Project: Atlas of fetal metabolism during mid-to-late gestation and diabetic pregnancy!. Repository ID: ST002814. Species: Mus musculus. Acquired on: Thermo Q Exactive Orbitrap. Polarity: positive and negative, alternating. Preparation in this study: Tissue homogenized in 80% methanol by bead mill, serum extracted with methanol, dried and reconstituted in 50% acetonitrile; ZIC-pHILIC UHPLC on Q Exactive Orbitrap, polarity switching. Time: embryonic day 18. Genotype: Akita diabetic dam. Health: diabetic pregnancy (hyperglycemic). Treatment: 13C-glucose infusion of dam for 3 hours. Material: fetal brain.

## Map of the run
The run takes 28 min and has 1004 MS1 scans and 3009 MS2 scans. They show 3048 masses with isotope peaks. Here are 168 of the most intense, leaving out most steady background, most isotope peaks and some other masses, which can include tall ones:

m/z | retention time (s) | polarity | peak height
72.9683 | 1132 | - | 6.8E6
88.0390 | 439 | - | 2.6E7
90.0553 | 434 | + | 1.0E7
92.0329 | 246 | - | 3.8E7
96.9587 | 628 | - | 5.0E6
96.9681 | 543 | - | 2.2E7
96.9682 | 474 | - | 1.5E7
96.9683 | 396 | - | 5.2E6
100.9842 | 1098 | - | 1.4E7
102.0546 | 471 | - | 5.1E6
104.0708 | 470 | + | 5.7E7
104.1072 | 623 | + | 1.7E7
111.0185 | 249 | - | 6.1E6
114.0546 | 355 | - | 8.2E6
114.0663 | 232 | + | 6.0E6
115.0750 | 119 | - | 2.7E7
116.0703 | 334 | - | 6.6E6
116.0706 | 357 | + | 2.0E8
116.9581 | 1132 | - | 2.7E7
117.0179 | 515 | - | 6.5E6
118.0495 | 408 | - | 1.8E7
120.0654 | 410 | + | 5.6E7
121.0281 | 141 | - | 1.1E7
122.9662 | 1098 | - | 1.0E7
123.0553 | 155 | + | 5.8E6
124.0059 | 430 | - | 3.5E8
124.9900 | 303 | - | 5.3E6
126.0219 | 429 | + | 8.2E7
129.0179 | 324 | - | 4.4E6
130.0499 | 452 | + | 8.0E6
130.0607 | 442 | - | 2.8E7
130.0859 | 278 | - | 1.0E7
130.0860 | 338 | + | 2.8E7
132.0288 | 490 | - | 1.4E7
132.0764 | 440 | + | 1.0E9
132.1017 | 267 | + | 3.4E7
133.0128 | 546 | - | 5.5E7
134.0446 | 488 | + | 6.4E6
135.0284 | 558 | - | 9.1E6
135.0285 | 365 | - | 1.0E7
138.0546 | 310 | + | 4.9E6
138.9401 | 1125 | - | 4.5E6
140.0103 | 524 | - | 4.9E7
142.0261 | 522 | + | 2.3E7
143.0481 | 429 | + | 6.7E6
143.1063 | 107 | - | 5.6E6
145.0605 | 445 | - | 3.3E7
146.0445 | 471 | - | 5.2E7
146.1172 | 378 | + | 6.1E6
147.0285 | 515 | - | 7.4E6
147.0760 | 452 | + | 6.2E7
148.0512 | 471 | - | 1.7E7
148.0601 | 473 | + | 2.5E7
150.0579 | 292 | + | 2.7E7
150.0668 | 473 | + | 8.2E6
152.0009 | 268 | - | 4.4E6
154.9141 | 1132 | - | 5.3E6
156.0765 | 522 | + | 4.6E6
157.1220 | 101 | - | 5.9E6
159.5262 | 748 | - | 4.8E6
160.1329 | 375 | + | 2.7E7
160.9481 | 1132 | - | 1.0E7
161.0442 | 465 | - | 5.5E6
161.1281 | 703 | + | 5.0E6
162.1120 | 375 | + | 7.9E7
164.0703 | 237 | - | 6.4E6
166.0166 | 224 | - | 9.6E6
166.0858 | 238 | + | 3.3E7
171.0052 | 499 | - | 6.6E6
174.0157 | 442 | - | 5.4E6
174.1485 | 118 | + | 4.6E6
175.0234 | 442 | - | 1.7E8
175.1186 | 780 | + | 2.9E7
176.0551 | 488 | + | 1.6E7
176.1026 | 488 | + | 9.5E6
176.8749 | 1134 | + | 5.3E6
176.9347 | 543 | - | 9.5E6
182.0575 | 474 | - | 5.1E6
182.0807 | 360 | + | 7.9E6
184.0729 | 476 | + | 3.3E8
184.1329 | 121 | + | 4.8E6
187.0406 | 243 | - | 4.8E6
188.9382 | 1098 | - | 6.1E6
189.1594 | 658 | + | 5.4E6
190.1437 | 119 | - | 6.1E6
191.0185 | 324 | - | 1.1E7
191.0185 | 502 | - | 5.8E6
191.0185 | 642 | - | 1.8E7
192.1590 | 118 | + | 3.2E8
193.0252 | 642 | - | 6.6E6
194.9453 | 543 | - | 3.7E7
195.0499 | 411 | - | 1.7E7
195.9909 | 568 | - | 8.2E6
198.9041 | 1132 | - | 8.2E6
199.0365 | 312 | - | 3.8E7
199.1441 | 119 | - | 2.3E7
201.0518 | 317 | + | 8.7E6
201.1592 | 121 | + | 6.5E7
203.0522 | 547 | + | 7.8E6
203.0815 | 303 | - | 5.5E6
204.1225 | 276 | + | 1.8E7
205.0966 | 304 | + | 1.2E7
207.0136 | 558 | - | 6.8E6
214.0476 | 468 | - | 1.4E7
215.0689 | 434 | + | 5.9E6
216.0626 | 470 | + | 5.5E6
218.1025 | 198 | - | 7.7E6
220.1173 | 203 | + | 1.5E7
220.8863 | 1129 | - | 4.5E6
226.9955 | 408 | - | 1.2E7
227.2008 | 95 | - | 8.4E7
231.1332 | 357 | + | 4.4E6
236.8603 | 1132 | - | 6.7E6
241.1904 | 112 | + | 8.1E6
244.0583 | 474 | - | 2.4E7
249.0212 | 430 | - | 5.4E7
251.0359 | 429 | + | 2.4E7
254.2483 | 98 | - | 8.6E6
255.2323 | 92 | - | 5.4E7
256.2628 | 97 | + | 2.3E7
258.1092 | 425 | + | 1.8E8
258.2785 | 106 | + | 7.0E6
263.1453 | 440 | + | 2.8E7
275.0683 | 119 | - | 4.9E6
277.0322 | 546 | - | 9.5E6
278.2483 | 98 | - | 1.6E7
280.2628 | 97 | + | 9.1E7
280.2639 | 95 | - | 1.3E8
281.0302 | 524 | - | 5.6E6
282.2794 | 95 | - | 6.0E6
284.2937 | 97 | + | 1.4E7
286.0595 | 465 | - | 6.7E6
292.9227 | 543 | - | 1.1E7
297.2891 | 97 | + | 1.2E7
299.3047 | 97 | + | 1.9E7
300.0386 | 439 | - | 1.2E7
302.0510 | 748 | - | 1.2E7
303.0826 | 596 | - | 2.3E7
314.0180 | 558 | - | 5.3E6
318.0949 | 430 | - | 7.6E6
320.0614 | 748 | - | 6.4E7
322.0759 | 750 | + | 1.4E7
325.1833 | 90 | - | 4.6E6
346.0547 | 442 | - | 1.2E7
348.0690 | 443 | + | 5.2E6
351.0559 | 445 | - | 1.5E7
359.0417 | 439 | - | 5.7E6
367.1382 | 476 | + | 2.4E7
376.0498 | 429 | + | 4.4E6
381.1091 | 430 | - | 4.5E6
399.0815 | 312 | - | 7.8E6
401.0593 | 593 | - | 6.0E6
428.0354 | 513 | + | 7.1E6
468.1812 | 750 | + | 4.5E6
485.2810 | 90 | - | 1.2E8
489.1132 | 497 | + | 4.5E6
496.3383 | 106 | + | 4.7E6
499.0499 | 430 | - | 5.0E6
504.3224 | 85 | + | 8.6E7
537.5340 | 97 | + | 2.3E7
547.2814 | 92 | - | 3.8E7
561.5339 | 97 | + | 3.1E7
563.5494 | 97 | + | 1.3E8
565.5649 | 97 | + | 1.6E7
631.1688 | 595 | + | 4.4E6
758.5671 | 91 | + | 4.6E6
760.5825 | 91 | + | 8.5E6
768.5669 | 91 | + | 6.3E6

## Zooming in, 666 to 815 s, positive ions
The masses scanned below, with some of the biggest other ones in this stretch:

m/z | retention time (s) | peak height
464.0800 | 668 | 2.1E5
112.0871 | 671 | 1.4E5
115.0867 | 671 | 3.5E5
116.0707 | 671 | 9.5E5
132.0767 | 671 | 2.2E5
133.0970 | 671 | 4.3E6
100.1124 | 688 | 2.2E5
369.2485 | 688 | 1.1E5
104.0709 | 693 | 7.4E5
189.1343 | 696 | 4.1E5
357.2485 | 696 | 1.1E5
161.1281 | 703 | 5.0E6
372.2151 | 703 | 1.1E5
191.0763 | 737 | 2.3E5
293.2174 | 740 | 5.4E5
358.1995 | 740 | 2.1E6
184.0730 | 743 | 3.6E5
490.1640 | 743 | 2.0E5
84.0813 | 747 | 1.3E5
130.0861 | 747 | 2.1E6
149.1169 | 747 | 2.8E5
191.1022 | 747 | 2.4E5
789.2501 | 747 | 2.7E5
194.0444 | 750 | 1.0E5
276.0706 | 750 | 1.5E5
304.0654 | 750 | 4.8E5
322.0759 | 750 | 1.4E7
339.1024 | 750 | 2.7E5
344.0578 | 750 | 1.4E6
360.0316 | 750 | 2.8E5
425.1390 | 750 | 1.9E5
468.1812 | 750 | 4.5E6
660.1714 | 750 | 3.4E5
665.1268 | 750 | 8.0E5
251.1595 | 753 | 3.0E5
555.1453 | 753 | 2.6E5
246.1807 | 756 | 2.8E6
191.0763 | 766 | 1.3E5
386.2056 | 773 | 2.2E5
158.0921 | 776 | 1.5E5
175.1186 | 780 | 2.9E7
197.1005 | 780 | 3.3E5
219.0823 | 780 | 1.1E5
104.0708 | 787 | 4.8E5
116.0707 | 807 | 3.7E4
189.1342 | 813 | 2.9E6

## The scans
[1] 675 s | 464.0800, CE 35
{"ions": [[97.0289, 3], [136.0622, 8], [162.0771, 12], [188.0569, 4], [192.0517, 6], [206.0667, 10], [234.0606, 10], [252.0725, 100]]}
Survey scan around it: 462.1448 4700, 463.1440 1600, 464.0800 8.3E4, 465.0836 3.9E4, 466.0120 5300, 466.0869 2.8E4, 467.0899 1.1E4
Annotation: Peaks explained: 162.0771 C7H8N5+, 136.0622 C5H6N5+. Putatively 2-[[9-[(2S,3S,4R,5R)-3,4-dihydroxy-5-(phosphonooxymethyl)oxolan-2-yl]purin-6-yl]amino]butanedioic acid (C14H18N5O11P, [M+H]+): O=C(O)CC(Nc1ncnc2c1ncn2C1OC(COP(=O)(O)O)C(O)C1O)C(=O)O. Compound class: Purine nucleotides.

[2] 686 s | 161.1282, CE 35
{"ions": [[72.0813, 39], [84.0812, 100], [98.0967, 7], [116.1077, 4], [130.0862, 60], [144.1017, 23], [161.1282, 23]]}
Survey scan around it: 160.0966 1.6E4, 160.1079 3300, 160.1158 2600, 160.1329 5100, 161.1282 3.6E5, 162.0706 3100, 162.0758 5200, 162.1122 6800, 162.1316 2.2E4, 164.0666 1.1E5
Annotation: [M+H]+, C7H16N2O2, CNCCCCC(N)C(=O)O, N-Methyllysine [level 2]. Belongs to Carboxylic acids and derivatives.

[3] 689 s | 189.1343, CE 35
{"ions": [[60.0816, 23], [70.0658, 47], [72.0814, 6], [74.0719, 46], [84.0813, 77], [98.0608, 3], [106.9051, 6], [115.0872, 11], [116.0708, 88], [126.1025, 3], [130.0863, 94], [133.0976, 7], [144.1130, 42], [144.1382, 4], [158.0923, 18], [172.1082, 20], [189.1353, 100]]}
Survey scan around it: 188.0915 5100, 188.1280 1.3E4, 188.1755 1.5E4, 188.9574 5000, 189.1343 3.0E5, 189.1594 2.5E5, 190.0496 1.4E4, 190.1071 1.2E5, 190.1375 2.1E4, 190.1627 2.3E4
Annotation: Ion formula C7H17N4O2+; adduct and structure open. Estimated probability 1.00. Class: Carboxylic acids and derivatives.

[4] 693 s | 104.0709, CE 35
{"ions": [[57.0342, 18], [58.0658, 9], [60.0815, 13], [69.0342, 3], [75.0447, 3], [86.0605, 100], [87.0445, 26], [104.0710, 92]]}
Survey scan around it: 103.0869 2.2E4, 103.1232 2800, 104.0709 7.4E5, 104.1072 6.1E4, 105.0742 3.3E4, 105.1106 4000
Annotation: Ion C4H10NO2+, likely [M+H]+ of C4H9NO2; structure open. Estimated probability 0.83.
Candidates for C4H9NO2 [M+H]+, with the chance of each: gamma-Aminobutyric acid, NCCCC(=O)O, p=0.27; 3-Aminobutanoic acid, CC(N)CC(=O)O, p=0.04; other, p=0.69

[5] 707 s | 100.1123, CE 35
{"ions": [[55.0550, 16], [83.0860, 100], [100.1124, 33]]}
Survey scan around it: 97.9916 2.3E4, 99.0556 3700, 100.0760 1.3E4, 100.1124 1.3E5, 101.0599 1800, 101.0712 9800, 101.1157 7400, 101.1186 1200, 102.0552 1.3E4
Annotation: Assigned ions: 83.0860 C6H11+, 55.0550 C4H7+. Ion formula C6H14N+; adduct and structure open. Estimated probability 1.00.

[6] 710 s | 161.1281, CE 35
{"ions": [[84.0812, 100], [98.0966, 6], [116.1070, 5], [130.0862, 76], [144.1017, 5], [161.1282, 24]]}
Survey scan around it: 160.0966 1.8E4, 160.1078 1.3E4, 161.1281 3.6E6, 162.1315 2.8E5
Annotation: [M+H]+, C7H16N2O2, CNCCCCC(N)C(=O)O, N-Methyllysine [level 2]. Class: Organic acids and derivatives > Carboxylic acids and derivatives.

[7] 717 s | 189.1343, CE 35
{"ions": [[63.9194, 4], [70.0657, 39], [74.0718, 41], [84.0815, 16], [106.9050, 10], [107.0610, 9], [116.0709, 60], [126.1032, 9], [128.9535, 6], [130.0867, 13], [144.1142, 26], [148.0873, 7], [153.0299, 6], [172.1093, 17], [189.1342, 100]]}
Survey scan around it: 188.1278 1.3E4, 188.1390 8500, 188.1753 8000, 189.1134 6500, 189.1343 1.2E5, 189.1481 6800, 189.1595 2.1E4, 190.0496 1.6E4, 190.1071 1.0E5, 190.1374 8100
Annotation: Assigned ions: 126.1032 C6H12N3+, 116.0709 C5H10NO2+, 70.0657 C4H8N+. Tentative: Targinine (C7H16N4O2, [M+H]+), CNC(=N)NCCCC(N)C(=O)O, or a close isomer. Compound class: Organic acids and derivatives > Carboxylic acids and derivatives.

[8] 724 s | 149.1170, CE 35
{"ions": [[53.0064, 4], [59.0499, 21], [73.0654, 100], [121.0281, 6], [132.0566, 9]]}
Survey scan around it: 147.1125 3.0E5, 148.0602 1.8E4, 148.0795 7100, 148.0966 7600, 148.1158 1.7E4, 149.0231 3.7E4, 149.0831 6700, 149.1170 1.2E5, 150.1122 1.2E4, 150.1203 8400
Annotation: Ion C7H17O3+, likely [M+H]+ of C7H16O3; structure open. Estimated probability 0.98. Class: Organooxygen compounds.
Candidates for C7H16O3 [M+H]+, with the chance of each: 1-(1-methoxypropan-2-yloxy)propan-2-ol, COCC(C)OCC(C)O, p=0.21; 2-(2-methoxypropoxy)propan-1-ol, COC(C)COC(C)CO, p=0.03; other, p=0.76

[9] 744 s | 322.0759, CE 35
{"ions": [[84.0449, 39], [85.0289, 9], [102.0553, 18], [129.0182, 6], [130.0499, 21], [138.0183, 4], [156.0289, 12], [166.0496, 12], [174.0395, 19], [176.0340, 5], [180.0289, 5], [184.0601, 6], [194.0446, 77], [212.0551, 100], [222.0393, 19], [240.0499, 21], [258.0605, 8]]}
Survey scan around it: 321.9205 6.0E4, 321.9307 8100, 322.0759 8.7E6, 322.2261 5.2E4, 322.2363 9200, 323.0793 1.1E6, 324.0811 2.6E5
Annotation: Assigned product ions: 212.0551 C9H10NO5+, 194.0446 C9H8NO4+, 84.0449 C4H6NO+. Ion C11H16NO10+, likely [M+H]+ of C11H15NO10; structure open. Estimated probability 1.00. Class: Carboxylic acids and derivatives.

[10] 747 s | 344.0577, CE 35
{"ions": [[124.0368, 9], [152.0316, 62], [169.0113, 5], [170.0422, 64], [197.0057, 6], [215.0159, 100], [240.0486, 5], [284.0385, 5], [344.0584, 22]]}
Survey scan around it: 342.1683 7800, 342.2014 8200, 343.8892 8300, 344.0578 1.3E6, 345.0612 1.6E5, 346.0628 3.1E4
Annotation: Elutes with scan 9, and together they fit one molecule, C11H15NO10, as [M+H]+ there and [M+Na]+ here. So this ion is probably C11H15NNaO10+.

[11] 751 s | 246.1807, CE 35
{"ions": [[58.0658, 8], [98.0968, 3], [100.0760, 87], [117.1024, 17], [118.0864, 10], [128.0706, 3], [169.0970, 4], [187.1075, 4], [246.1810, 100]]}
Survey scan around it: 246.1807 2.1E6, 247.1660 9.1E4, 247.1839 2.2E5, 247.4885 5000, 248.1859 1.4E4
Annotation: Peaks explained: 118.0864 C5H12NO2+, 117.1024 C5H13N2O+, 100.0760 C5H10NO+. Ion C11H24N3O3+, likely [M]+ of C11H24N3O3; structure open. Estimated probability 0.71.
Candidates for C11H24N3O3 [M]+, with the chance of each: C[N+](C)(C)CC(=O)NCCCCC(N)C(=O)O, p=0.22; C[N+](C)(C)CC(=O)NC(CCCCN)C(=O)O (in silico), p=0.12; other, p=0.66

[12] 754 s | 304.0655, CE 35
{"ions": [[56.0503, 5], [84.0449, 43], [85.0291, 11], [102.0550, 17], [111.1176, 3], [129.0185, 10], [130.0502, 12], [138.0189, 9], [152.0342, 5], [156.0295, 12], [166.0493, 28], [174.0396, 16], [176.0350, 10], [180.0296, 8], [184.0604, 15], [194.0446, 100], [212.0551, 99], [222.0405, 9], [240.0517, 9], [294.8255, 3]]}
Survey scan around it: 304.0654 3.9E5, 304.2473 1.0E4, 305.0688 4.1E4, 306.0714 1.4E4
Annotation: Elutes with scan 9, and together they fit one molecule, C11H15NO10, as [M+H]+ there and [M+H-H2O]+ here. So this ion is probably C11H14NO9+.

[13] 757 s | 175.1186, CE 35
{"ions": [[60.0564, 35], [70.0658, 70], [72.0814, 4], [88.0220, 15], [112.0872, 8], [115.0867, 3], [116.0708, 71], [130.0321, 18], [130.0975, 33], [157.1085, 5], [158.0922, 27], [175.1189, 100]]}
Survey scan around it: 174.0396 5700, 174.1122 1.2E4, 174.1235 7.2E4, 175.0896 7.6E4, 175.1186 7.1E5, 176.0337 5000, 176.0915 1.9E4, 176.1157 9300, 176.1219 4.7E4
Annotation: [M+H]+, C6H14N4O2, N=C(N)NCCCC(N)C(=O)O, Arginine [level 2]

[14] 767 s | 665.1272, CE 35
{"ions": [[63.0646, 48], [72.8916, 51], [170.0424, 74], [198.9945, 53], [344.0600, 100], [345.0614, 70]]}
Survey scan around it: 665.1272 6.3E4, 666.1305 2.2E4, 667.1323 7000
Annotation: This mass peaks at the same time as that of scan 9, and the two masses fit one molecule, C11H15NO10, as [M+H]+ there and [2M+Na]+ here. So this ion is probably C22H30N2NaO20+.

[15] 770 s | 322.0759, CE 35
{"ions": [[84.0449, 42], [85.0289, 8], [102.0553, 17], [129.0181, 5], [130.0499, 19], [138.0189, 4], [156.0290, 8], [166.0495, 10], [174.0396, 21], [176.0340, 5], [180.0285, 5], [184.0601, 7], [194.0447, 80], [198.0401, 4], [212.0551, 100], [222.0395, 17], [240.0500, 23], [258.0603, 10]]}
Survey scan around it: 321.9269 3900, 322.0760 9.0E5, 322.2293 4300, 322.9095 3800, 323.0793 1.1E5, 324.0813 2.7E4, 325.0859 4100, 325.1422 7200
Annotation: Fragment formulas: 212.0551 C9H10NO5+, 194.0447 C9H8NO4+, 84.0449 C4H6NO+. Ion C11H16NO10+, likely [M+H]+ of C11H15NO10; structure open. Estimated probability 1.00. Class: Carboxylic acids and derivatives.

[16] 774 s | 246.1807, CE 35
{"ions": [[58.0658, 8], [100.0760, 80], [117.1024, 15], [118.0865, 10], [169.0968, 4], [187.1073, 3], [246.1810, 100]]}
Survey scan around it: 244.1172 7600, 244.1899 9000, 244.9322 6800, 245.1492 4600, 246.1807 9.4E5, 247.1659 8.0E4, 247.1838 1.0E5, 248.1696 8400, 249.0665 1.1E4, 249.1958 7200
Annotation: Ion C11H24N3O3+, likely [M]+ of C11H24N3O3; structure open. Estimated probability 0.71. Class: Carboxylic acids and derivatives.
Candidates for C11H24N3O3 [M]+, with the chance of each: C[N+](C)(C)CC(=O)NCCCCC(N)C(=O)O, p=0.22; C[N+](C)(C)CC(=O)NC(CCCCN)C(=O)O (in silico), p=0.12; other, p=0.66

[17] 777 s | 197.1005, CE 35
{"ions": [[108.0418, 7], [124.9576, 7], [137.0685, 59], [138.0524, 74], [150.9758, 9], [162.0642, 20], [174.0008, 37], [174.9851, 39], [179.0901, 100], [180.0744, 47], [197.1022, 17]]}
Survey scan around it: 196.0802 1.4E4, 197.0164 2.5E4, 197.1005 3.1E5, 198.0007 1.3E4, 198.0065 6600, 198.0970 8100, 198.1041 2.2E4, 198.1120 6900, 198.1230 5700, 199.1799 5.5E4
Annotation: This mass peaks at the same time as that of scan 13, and the two masses fit one molecule, C6H14N4O2, as [M+H]+ there and [M+Na]+ here. Tentative: Arginine (C6H14N4O2, [M+Na]+), N=C(N)NCCCC(N)C(=O)O, or a close isomer. Compound class: Organic acids and derivatives / Carboxylic acids and derivatives.

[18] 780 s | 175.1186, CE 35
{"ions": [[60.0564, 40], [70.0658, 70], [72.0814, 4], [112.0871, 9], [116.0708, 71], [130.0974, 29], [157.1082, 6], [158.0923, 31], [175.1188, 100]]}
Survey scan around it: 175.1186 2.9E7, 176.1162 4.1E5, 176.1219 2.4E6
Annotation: The precursor loses H3N (ammonia) to 158.0923, H2O (water) to 157.1082. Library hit: Arginine; C6H14N4O2; [M+H]+; N=C(N)NCCCC(N)C(=O)O.

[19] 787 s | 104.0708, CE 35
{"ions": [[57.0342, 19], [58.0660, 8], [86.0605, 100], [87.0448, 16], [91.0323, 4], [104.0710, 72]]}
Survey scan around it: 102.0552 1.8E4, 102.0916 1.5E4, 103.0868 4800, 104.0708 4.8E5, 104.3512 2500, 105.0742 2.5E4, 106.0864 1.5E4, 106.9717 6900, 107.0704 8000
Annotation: Fragments: 86.0605 C4H8NO+, 57.0342 C3H5O+. Ion formula C4H10NO2+; adduct and structure open. Estimated probability 0.95.
Candidates for C4H9NO2 [M+H]+, with the chance of each: HBA, CC(O)CC(N)=O, p=0.06; amino(oxetan-3-yl)methanol, NC(O)C1COC1, p=0.04; 3-amino-2-hydroxybutanal, CC(N)C(O)C=O, p=0.04; other, p=0.86

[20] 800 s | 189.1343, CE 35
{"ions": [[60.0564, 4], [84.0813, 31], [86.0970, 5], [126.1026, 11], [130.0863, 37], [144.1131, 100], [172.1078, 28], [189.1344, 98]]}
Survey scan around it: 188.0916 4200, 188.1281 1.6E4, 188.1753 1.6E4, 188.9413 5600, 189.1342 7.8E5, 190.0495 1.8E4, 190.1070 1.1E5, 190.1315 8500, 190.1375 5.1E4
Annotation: Fragment formulas: 144.1131 C6H14N3O+, 130.0863 C6H12NO2+, 84.0813 C5H10N+. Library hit: Homoarginine; C7H16N4O2; [M+H]+; N=C(N)NCCCCC(N)C(=O)O.

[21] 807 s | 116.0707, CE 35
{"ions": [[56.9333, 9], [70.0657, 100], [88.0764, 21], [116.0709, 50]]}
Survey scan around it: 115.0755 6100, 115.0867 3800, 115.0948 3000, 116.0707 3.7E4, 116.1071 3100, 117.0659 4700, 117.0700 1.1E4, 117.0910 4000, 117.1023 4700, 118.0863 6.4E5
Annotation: Assigned product ions: 88.0764 C4H10NO+, 70.0657 C4H8N+. Ion formula C5H10NO2+; adduct and structure open. Estimated probability 0.92. Class: Carboxylic acids and derivatives. May be an in-source fragment.

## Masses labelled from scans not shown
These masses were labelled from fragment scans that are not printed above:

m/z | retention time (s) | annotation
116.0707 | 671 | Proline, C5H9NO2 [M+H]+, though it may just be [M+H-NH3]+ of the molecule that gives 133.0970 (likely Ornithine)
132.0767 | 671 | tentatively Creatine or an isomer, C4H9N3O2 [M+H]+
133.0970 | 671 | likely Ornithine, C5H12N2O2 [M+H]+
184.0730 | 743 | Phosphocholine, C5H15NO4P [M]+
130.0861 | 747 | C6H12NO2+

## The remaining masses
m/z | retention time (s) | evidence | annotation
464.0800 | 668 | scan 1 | putatively 2-[[9-[(2S,3S,4R,5R)-3,4-dihydroxy-5-(phosphonooxymethyl)oxolan-2-yl]purin-6-yl]amino]butanedioic acid, C14H18N5O11P [M+H]+
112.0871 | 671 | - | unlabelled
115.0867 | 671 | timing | probably [M+H-H2O]+ of the molecule that gives 133.0970 (likely Ornithine)
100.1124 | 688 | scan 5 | C6H14N+
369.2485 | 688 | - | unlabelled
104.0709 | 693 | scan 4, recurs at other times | probably C4H9NO2 [M+H]+ (perhaps background, or a peak's tail)
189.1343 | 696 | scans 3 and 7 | tentatively Targinine or an isomer, C7H16N4O2 [M+H]+
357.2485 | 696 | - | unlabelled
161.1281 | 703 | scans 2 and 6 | putatively N-Methyllysine, C7H16N2O2 [M+H]+
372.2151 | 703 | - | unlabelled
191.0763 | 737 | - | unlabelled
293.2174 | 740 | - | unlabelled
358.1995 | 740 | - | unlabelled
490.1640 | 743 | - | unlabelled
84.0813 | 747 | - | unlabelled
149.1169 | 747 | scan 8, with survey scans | probably an isotope peak of 147.1125, and not the ion that its scan alone suggests
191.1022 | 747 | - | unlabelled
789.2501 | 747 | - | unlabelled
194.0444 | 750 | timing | probably an in-source fragment of the molecule that gives 322.0759 (C11H15NO10)
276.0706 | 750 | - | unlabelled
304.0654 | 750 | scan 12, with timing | probably [M+H-H2O]+ of the molecule that gives 322.0759 (C11H15NO10)
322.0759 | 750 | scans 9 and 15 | probably C11H15NO10 [M+H]+
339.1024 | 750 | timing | probably [M+NH4]+ of the molecule that gives 322.0759 (C11H15NO10)
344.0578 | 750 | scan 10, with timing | probably [M+Na]+ of the molecule that gives 322.0759 (C11H15NO10)
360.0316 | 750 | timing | probably [M+K]+ of the molecule that gives 322.0759 (C11H15NO10)
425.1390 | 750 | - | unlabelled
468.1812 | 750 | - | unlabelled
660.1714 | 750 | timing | probably [2M+NH4]+ of the molecule that gives 322.0759 (C11H15NO10)
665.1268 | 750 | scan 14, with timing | probably [2M+Na]+ of the molecule that gives 322.0759 (C11H15NO10)
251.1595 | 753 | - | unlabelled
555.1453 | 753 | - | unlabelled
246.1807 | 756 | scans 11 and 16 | probably C11H24N3O3 [M]+
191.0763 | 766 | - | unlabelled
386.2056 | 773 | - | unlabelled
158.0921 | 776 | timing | probably [M+H-NH3]+ of the molecule that gives 175.1186 (putatively Arginine)
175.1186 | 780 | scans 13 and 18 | putatively Arginine, C6H14N4O2 [M+H]+
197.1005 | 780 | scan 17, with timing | probably [M+Na]+ of the molecule that gives 175.1186 (putatively Arginine)
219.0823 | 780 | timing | probably [M+2Na-H]+ of the molecule that gives 175.1186 (putatively Arginine)
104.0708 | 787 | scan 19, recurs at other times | C4H10NO2+ (perhaps background, or a peak's tail)
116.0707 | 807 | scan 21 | C5H10NO2+
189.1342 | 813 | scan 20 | putatively Homoarginine, C7H16N4O2 [M+H]+

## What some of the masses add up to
- At 671 s, 2 masses probably come from one molecule, likely Ornithine (C5H12N2O2): 133.0970 [M+H]+ and 115.0867 [M+H-H2O]+.
- At 750 s, 8 masses probably come from one molecule, C11H15NO10: 322.0759 [M+H]+, 344.0578 [M+Na]+, 339.1024 [M+NH4]+, 360.0316 [M+K]+, 304.0654 [M+H-H2O]+, 665.1268 [2M+Na]+, 660.1714 [2M+NH4]+ and 194.0444 fragment.
- At 780 s, 4 masses probably come from one molecule, putatively Arginine (C6H14N4O2): 175.1186 [M+H]+, 197.1005 [M+Na]+, 219.0823 [M+2Na-H]+ and 158.0921 [M+H-NH3]+.